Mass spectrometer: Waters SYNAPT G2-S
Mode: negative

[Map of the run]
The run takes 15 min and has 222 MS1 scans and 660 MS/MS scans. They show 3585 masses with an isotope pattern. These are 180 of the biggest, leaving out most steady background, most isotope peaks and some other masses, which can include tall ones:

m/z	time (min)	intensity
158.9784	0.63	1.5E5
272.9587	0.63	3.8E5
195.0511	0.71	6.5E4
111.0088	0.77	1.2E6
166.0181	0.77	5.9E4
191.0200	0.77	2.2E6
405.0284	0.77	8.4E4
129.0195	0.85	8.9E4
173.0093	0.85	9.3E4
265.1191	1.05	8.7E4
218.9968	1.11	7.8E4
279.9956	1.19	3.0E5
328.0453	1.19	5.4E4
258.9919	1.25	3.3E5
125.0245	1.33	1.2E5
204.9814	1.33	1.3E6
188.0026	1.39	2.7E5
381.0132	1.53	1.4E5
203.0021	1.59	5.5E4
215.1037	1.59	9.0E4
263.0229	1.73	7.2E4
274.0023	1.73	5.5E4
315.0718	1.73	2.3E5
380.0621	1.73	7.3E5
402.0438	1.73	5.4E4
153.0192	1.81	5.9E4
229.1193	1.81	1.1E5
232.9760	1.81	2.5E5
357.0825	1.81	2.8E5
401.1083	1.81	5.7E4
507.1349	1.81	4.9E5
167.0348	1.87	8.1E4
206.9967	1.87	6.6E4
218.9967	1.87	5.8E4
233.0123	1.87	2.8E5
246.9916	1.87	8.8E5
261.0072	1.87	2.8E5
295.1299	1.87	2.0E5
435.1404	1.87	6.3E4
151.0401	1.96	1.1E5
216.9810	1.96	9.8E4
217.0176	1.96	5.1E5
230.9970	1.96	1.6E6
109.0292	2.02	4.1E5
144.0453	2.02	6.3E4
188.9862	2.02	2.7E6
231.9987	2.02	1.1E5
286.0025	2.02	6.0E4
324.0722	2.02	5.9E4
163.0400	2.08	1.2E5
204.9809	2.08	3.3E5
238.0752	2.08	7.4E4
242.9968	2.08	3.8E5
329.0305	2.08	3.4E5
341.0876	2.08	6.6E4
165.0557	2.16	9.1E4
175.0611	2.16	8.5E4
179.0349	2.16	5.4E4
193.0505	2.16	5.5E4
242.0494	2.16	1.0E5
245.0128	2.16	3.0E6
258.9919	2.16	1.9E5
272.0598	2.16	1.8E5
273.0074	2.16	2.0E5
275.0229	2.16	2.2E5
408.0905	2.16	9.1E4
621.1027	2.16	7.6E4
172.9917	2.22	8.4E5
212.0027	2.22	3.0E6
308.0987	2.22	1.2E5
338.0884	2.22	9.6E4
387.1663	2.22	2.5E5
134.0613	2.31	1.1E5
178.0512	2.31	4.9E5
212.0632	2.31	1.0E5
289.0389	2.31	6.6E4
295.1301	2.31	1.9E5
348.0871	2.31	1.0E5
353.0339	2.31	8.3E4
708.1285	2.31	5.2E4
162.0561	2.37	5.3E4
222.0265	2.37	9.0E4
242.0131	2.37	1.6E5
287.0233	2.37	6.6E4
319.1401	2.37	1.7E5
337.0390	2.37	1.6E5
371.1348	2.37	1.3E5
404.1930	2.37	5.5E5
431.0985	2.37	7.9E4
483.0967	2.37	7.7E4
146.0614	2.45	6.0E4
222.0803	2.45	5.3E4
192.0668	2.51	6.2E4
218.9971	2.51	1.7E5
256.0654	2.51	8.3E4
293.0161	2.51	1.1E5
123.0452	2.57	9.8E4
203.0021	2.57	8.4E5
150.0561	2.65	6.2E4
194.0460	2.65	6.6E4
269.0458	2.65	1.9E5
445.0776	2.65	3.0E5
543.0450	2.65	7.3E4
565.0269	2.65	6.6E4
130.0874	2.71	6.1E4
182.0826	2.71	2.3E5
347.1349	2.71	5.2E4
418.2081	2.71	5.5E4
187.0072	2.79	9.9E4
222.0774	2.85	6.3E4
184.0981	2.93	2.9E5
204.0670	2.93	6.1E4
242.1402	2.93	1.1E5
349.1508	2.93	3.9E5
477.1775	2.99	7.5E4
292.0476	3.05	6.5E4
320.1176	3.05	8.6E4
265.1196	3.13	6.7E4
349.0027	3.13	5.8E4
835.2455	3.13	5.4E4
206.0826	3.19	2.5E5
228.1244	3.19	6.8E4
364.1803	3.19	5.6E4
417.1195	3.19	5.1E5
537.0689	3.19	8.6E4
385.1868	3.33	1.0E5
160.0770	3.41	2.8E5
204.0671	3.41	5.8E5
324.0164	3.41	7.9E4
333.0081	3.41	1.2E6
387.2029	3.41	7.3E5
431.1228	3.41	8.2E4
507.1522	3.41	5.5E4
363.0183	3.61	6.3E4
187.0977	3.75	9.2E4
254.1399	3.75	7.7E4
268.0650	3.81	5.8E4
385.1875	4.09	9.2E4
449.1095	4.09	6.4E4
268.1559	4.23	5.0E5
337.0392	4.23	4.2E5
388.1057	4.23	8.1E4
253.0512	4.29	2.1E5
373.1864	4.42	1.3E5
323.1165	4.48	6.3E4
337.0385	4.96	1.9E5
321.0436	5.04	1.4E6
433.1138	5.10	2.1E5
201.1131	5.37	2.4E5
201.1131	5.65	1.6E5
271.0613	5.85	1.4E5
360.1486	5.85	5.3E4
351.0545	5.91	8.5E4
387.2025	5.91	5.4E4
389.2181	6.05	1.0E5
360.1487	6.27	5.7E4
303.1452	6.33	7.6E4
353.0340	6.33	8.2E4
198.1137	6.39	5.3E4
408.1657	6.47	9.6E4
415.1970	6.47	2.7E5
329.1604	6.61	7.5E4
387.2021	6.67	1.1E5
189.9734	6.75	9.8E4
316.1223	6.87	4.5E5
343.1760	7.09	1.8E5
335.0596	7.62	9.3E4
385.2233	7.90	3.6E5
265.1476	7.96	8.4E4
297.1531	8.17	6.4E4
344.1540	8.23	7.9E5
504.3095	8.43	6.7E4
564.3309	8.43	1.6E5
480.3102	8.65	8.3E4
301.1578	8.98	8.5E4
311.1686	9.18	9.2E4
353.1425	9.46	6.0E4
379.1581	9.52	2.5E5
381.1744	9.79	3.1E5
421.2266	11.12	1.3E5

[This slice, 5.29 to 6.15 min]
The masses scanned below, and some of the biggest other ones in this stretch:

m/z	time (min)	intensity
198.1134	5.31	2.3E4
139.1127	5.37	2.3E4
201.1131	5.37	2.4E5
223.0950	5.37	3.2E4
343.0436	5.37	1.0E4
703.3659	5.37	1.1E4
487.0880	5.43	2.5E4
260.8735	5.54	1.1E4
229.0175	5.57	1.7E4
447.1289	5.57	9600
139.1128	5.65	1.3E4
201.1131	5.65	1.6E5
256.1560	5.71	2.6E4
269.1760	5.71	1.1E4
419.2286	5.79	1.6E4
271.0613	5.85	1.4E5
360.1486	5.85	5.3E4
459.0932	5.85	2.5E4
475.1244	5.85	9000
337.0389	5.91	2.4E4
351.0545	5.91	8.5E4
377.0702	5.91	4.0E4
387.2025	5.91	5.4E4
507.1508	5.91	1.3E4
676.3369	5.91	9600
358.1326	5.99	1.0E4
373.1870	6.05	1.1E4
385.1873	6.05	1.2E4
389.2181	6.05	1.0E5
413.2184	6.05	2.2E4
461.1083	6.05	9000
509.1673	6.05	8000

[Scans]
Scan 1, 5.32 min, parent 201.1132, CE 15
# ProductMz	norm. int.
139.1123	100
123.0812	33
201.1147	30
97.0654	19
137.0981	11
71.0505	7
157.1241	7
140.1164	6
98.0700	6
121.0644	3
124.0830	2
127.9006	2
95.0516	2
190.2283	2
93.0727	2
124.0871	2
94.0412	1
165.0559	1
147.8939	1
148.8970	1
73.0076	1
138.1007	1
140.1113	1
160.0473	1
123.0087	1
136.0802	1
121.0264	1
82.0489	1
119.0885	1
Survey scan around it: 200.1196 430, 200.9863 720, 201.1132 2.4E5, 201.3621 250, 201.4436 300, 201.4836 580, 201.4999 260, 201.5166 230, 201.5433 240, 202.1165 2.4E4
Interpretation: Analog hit: Azelaic acid | O=C(O)CCCCCCCC(=O)O | [M-H]- | delta +14.0157 | +CH2. Formula C10H18O4, [M-H]-. Suggests one more CH2 (methylated form or homolog). Treat the relationship as a lead only.
Peak assignments: 201.1147: precursor; 157.1241: C9H17O2-; 139.1123: C9H15O-; 137.0981: C9H13O-; 123.0812: C8H11O-; 97.0654: C6H9O-; 95.0516: C6H7O-; 71.0505: C4H7O-

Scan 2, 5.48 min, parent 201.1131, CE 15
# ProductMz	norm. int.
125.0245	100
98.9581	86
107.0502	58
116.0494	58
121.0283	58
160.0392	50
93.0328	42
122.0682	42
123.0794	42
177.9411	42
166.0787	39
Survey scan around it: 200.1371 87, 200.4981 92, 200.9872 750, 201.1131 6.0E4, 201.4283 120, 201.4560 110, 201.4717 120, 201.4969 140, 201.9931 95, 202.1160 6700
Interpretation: Best ion formula, uncertain: C10H17O4-. Some main peaks are unassigned, so the spectrum may be mixed.

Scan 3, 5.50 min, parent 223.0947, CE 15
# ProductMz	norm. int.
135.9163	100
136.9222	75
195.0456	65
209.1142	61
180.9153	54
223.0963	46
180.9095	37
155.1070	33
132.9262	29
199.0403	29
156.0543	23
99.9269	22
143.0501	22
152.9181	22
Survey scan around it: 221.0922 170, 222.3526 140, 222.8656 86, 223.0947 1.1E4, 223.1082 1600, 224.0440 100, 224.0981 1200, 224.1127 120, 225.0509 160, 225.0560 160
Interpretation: Elutes with scan 1, and the two masses fit one molecule, C10H18O4, as [M-H]- there and [M+Na-2H]- here. So this ion is probably C10H16NaO4-.

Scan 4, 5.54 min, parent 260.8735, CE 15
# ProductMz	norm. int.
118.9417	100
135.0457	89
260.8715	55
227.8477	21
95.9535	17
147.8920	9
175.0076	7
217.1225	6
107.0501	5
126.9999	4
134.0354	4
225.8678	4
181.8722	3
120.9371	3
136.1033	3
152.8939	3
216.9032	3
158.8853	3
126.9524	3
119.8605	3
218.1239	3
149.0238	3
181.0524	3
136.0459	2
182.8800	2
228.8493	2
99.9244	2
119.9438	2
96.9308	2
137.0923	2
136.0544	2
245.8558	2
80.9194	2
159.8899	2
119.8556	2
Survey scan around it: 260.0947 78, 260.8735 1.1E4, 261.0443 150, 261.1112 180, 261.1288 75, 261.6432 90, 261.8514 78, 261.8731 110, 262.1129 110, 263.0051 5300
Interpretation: Likely inorganic or metal-containing ion.

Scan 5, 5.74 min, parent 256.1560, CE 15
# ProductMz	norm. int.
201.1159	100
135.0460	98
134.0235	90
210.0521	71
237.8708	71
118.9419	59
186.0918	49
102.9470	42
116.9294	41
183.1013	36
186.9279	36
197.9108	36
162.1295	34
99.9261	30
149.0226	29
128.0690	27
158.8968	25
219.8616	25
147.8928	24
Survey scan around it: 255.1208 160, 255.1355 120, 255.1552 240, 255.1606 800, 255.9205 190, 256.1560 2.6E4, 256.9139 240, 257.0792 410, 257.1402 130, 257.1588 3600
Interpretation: Formula candidates: C13H22NO4- 0.37.

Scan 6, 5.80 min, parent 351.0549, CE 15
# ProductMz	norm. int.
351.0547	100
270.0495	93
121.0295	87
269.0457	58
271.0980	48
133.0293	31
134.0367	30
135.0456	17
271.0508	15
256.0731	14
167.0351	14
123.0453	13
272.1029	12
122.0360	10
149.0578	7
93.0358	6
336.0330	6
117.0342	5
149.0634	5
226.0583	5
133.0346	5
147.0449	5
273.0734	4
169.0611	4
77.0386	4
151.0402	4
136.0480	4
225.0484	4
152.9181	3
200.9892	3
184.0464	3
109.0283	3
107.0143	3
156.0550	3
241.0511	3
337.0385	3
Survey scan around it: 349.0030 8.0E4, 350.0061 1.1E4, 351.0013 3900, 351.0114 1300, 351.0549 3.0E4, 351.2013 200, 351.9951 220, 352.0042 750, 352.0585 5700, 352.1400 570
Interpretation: Ion C16H15O7S-, likely [M-H]- of C16H16O7S; structure open.
Peak assignments: 351.0547: precursor; 271.0980: C16H15O4-; 269.0457: C15H9O5-; 167.0351: C8H7O4-; 151.0402: C8H7O3-; 147.0449: C9H7O2-; 135.0456: C8H7O2-; 133.0293: C8H5O2-; 123.0453: C7H7O2-; 121.0295: C7H5O2-; 117.0342: C8H5O-; 93.0358: C6H5O-; 77.0386: C6H5-

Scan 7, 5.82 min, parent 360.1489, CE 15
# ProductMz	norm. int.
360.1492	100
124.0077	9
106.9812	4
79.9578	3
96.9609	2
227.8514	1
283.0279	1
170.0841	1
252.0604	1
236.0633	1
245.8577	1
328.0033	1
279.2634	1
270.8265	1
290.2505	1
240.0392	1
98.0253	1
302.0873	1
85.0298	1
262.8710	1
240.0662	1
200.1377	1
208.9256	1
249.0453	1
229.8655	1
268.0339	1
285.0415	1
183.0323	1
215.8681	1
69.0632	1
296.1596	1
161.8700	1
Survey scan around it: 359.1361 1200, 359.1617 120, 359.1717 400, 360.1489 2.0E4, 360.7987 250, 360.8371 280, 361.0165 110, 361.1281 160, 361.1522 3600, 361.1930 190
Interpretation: Unknown.

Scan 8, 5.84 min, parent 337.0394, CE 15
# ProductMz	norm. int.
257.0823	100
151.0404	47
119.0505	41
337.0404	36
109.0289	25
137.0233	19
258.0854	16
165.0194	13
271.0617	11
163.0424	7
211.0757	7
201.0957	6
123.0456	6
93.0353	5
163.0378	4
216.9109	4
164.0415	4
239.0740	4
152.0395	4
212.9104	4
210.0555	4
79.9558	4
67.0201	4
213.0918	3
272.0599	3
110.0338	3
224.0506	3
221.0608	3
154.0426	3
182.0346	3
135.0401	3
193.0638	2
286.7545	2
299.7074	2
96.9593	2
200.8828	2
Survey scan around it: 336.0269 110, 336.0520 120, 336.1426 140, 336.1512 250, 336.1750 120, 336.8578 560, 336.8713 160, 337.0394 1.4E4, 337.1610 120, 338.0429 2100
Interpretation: Best ion formula, uncertain: C15H13O7S-.
Peak assignments: 337.0404: precursor; 271.0617: C15H11O5-; 257.0823: C15H13O4-; 211.0757: C14H11O2-; 165.0194: C8H5O4-; 151.0404: C8H7O3-; 137.0233: C7H5O3-; 123.0456: C7H7O2-; 119.0505: C8H7O-; 109.0289: C6H5O2-; 93.0353: C6H5O-

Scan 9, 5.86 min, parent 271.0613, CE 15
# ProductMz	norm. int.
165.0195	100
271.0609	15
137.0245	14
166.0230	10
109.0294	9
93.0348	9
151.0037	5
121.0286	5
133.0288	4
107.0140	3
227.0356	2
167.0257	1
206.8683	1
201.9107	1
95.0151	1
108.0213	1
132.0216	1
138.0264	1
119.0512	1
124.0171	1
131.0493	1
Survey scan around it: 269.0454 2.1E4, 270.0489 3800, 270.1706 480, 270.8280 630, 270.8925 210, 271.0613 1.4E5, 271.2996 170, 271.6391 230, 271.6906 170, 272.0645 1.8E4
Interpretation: [M-H]- of C15H12O5; best candidate, uncertain: BIDD:ER0071, O=C1c2c(O)cc(O)cc2OCC1c1ccc(O)cc1. Likely class: Isoflavonoids.
Peak assignments: 271.0609: precursor; 165.0195: C8H5O4-; 137.0245: C7H5O3-; 133.0288: C8H5O2-; 121.0286: C7H5O2-; 109.0294: C6H5O2-; 93.0348: C6H5O-
Structure candidates for C15H12O5 [M-H]-, most likely first: BIDD:ER0071, O=C1c2c(O)cc(O)cc2OCC1c1ccc(O)cc1: 0.57; 8-Hydroxydihydrodaidzein, O=C1c2ccc(O)c(O)c2OCC1c1ccc(O)cc1: 0.04; 5,7-dihydroxy-3-(4-hydroxyphenyl)-3,4-dihydrochromen-2-one, O=C1Oc2cc(O)cc(O)c2CC1c1ccc(O)cc1: 0.04; 6-Hydroxydihydrodaidzein, O=C1c2cc(O)c(O)cc2OCC1c1ccc(O)cc1: 0.03; something else: 0.32

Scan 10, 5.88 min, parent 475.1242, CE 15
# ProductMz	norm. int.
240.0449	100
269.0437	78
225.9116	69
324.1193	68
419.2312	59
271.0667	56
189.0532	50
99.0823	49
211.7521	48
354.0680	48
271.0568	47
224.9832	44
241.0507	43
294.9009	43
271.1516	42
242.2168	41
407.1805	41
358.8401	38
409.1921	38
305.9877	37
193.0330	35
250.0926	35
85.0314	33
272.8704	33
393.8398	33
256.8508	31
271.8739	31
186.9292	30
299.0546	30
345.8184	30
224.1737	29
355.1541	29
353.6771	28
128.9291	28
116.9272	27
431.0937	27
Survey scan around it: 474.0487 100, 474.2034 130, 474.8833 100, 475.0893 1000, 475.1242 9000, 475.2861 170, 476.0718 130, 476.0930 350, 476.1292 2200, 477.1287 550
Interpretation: Best ion formula, uncertain: C23H23O11-. Some main peaks are unassigned, so the spectrum may be mixed.

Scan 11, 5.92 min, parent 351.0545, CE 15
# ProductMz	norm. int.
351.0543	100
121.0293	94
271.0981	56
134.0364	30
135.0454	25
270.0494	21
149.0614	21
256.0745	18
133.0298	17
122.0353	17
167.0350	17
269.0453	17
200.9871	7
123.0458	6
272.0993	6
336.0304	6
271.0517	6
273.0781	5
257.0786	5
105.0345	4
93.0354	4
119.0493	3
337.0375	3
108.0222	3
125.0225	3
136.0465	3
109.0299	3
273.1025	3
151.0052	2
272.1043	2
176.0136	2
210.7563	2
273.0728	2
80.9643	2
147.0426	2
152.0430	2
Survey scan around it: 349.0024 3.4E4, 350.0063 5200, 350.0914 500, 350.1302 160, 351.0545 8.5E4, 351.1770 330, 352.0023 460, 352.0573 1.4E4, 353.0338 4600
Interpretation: Ion C16H15O7S-, likely [M-H]- of C16H16O7S; structure open.
Peak assignments: 351.0543: precursor; 273.0781: C15H13O5-; 271.0981: C16H15O4-; 269.0453: C15H9O5-; 200.9871: C7H5O5S-; 167.0350: C8H7O4-; 149.0614: C9H9O2-; 135.0454: C8H7O2-; 133.0298: C8H5O2-; 123.0458: C7H7O2-; 121.0293: C7H5O2-; 105.0345: C7H5O-; 93.0354: C6H5O-

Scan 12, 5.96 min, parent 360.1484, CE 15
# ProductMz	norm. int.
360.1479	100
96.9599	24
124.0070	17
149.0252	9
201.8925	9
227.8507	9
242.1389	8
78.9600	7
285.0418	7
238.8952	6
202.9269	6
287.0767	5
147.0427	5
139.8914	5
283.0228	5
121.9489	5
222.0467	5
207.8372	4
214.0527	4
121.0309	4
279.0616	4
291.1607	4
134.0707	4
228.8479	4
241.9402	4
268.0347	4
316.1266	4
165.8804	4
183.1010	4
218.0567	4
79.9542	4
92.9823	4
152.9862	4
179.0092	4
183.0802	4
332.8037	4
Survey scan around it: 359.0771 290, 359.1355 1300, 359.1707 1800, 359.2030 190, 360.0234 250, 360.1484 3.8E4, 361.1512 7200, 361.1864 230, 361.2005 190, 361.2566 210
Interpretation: The ion is C16H26NO6S-. A better scan would help confirm this.

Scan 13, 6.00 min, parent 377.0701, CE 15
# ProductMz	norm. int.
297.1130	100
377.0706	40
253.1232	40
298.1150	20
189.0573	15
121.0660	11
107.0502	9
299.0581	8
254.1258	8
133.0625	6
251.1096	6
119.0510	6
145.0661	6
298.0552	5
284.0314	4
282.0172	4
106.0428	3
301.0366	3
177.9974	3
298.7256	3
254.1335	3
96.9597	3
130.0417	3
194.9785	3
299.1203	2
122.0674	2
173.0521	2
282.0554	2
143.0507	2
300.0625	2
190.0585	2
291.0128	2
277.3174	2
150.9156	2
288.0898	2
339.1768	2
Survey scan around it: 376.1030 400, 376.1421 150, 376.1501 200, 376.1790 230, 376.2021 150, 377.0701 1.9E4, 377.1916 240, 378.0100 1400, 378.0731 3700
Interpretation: Ion C18H17O7S-, likely [M-H]- of C18H18O7S; structure open.
Peak assignments: 377.0706: precursor; 297.1130: C18H17O4-; 253.1232: C17H17O2-; 251.1096: C17H15O2-; 189.0573: C11H9O3-; 145.0661: C10H9O-; 121.0660: C8H9O-; 119.0510: C8H7O-; 107.0502: C7H7O-
Structure candidates for C18H18O7S [M-H]-, most likely first: Enterolactone 3''-sulfate, O=C1OCC(Cc2cccc(OS(=O)(=O)O)c2)C1Cc1cccc(O)c1: 0.39; Enterolactone 3'-sulfate, O=C1OCC(Cc2cccc(O)c2)C1Cc1cccc(OS(=O)(=O)O)c1: 0.33; something else: 0.28

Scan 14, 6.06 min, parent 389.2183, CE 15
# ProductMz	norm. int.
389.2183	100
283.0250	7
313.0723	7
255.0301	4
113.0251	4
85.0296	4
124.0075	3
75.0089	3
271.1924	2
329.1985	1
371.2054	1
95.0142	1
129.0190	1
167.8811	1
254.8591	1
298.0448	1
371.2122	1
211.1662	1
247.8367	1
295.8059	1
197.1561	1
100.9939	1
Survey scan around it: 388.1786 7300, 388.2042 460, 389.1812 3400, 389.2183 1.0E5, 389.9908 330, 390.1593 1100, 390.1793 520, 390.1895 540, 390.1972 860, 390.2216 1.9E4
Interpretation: The ion is C19H33O8-.

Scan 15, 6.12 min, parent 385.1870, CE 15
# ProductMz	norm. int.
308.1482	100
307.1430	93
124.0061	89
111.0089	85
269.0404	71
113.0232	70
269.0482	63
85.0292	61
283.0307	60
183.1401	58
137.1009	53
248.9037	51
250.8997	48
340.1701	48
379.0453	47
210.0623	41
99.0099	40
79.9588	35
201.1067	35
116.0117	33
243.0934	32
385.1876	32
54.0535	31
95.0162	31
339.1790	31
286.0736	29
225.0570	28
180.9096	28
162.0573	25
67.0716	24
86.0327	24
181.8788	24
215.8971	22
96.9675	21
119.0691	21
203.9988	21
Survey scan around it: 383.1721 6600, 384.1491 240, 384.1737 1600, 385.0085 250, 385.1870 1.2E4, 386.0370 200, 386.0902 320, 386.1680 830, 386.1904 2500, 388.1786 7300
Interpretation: Best ion formula, uncertain: C19H29O8-. Some main peaks are unassigned, so the spectrum may be mixed.

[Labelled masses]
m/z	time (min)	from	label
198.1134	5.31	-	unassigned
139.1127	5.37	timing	probably an in-source fragment of the molecule that gives 201.1131 (C10H18O4)
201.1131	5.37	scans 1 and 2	probably C10H18O4 [M-H]-
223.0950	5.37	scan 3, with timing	probably [M+Na-2H]- of the molecule that gives 201.1131 (C10H18O4)
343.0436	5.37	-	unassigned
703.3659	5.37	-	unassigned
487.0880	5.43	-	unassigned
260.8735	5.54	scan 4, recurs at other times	probably an inorganic or metal-containing ion (perhaps background, or a peak's tail)
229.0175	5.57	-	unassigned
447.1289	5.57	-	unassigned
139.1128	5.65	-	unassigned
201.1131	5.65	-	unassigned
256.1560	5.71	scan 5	unassigned
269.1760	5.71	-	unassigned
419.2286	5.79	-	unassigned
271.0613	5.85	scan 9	tentatively BIDD:ER0071, C15H12O5 [M-H]-
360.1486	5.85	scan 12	probably C16H26NO6S-
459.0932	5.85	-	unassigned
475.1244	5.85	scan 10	tentatively C23H23O11- (the spectrum may be mixed)
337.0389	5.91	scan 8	tentatively C15H13O7S-
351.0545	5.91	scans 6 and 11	probably C16H16O7S [M-H]-
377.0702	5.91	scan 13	probably C18H18O7S [M-H]-
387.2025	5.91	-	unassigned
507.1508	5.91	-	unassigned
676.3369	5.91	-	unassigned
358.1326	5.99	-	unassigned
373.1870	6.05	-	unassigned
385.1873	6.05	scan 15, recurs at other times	tentatively C19H29O8- (the spectrum may be mixed) (perhaps background, or a peak's tail)
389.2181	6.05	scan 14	probably C19H33O8-
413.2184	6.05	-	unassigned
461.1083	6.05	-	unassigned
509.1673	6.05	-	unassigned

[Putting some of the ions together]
- At 5.37 min, 3 masses probably come from one molecule, C10H18O4: 201.1131 [M-H]-, 223.0950 [M+Na-2H]- and 139.1127 fragment.